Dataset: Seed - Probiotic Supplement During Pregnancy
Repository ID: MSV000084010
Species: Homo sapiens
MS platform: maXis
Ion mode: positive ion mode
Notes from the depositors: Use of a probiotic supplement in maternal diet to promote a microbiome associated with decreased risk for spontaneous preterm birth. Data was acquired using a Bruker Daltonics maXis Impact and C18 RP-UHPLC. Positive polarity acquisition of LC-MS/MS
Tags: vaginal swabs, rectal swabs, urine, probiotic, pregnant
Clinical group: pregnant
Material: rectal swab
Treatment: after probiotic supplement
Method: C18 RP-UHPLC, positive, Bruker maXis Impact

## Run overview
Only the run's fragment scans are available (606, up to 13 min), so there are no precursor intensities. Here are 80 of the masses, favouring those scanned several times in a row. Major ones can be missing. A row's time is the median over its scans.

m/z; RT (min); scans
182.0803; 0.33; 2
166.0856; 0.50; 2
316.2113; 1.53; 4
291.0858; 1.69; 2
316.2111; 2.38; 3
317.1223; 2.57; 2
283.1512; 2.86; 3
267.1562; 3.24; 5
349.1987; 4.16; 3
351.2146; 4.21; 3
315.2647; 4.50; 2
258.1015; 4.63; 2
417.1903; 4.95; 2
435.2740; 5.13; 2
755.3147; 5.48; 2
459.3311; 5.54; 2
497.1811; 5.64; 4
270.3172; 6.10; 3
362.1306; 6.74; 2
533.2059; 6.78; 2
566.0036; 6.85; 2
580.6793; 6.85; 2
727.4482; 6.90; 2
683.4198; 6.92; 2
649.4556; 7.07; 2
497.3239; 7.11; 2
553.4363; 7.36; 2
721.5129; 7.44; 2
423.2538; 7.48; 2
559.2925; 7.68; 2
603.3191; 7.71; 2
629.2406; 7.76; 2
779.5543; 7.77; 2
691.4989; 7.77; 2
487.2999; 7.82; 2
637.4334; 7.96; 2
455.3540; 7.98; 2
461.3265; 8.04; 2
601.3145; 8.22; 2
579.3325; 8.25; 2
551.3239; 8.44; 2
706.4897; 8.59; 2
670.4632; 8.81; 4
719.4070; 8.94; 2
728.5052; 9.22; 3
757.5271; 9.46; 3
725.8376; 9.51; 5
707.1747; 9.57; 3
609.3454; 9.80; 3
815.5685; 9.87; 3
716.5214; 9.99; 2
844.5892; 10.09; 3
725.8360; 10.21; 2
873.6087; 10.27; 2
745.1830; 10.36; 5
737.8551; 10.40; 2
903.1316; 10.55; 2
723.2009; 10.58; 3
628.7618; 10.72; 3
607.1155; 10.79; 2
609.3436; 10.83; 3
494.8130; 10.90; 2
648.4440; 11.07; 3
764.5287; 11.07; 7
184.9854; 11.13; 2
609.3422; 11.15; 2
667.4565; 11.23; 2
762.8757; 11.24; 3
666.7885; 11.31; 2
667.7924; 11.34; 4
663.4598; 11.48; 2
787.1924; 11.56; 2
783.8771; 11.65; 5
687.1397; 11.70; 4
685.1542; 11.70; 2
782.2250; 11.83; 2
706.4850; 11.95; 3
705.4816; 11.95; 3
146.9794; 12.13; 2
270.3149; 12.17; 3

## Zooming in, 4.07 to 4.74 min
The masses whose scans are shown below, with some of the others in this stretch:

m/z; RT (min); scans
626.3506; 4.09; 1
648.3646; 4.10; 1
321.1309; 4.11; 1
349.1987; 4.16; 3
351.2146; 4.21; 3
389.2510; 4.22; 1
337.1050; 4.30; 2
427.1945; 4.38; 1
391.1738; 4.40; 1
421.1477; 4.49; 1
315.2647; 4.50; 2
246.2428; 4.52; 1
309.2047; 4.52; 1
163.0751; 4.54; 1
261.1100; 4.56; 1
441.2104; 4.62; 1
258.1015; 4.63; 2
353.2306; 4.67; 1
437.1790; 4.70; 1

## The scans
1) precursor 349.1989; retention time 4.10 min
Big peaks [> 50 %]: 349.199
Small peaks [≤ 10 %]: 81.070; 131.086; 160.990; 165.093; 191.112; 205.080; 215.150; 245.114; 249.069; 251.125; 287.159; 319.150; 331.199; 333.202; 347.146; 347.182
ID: Best ion formula, uncertain: C18H30NaO5+. Another ion of the same compound would help confirm this.

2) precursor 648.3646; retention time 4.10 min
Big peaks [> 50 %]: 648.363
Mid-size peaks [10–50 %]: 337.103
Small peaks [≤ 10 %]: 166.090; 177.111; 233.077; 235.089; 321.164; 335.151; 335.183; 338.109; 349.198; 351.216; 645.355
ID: Ranked ion formulas (unconfirmed): C35H55NO8P+ 0.10.

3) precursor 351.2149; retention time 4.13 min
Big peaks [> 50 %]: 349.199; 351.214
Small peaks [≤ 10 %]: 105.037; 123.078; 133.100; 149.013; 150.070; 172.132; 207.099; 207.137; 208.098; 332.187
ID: Best ion formula, uncertain: C20H31O5+. This scan alone may not settle the call.

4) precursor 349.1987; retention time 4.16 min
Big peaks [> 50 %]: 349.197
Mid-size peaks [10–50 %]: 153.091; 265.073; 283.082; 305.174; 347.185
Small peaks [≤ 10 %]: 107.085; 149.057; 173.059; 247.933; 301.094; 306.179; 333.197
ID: Best ion formula, uncertain: C18H30NaO5+. Another ion of the same compound would help confirm this.

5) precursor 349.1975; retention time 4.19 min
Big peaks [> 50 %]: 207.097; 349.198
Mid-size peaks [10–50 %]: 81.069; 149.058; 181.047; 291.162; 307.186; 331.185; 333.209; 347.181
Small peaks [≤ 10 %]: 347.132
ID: Best ion formula, uncertain: C18H30NaO5+. Another ion of the same compound would help confirm this.

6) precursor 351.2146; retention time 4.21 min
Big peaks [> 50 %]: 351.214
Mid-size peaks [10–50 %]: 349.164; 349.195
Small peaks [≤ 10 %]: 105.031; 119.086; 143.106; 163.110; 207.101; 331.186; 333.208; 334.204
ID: Best ion formula, uncertain: C18H32NaO5+.

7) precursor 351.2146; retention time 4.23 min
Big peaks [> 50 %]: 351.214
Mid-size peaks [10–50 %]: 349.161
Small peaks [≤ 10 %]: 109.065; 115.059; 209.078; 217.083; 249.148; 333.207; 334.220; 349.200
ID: Best ion formula, uncertain: C18H32NaO5+.

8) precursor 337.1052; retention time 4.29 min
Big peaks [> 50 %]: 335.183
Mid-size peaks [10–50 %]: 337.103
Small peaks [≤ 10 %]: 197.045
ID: Best ion formula, uncertain: C18H18NaO5+. Some main peaks are unassigned, so the spectrum may be mixed.

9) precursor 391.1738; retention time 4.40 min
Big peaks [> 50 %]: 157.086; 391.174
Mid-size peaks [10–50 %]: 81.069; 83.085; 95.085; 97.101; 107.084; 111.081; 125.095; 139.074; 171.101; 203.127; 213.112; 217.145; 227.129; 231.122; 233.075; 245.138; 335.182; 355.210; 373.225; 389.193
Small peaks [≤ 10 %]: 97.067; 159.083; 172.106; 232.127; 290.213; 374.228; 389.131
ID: By mass alone: 97.101 C7H13+, 97.067 C6H9O+, 83.085 C6H11+.

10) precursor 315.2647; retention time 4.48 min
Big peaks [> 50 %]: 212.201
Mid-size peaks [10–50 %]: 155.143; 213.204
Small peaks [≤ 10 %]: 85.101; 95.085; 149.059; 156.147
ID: Tentatively 2-[3-(decanoylamino)propyl-dimethylazaniumyl]acetate, CCCCCCCCCC(=O)NCCC[N+](C)(C)CC(=O)[O-] (C17H34N2O3, [M+H]+). (p = 0.53).
Annotated peaks:
  155.143: C10H19O+
  212.201: C13H26NO+
Structure candidates for C17H34N2O3 [M+H]+, most likely first:
  2-[3-(decanoylamino)propyl-dimethylazaniumyl]acetate, CCCCCCCCCC(=O)NCCC[N+](C)(C)CC(=O)[O-] 0.53
  something else 0.47

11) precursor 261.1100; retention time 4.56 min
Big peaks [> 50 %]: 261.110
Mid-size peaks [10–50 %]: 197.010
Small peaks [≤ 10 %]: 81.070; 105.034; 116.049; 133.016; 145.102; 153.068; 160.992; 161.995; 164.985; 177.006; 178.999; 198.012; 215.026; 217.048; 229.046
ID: Ion formula C13H18NaO4+; adduct and structure open. Another ion of the same compound would help confirm this.

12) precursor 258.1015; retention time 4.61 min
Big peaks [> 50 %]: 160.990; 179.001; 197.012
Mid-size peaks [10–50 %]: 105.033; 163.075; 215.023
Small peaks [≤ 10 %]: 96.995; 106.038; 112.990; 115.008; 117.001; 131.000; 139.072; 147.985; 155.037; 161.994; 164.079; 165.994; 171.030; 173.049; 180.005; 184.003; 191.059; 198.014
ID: Likely metal adduct ion. (p = 0.55)

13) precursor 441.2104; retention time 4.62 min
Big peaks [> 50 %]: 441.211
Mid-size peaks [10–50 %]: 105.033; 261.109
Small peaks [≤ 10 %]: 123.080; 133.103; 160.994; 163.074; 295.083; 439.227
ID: C20H34NaO9+; most likely C20H34O9 as [M+Na]+. No structure assigned. This scan alone may not settle the call. (p = 0.85).
Annotated peaks:
  133.103: C10H13+
  261.109: C13H18NaO4+
  441.211: C20H34NaO9+ (precursor)

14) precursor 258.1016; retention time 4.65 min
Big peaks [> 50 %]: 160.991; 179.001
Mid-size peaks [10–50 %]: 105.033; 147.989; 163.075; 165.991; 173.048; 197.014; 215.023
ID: Likely metal adduct ion. (p = 0.55)

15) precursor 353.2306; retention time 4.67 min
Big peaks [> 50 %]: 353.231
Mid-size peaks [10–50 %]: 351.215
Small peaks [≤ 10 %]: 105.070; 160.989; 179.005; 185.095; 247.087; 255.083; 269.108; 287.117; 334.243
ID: C18H34NaO5+; most likely C18H34O5 as [M+Na]+. No structure assigned.

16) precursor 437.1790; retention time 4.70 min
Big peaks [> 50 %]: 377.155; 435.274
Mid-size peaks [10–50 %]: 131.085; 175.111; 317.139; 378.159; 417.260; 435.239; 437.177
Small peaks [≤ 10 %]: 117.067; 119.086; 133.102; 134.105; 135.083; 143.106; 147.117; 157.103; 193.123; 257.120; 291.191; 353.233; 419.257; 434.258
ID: C20H30NaO9+; most likely C20H30O9 as [M+Na]+. No structure assigned.

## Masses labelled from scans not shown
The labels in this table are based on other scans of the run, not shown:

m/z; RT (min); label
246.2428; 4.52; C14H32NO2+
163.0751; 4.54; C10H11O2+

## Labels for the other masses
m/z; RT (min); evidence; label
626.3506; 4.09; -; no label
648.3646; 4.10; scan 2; no label
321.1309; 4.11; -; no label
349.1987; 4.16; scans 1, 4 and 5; tentatively C18H30NaO5+
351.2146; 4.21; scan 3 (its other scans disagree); tentatively C20H31O5+
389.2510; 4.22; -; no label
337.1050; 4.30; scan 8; tentatively C18H18NaO5+ (the spectrum may be mixed)
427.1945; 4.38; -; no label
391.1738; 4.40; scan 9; no label
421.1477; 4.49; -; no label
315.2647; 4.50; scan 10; tentatively 2-[3-(decanoylamino)propyl-dimethylazaniumyl]acetate, C17H34N2O3 [M+H]+, usually a lab contaminant
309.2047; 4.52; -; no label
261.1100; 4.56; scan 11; probably C13H18NaO4+
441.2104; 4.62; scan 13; probably C20H34O9 [M+Na]+
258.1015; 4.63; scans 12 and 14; probably a metal adduct ion
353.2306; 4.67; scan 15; probably C18H34O5 [M+Na]+
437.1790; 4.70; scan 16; probably C20H30O9 [M+Na]+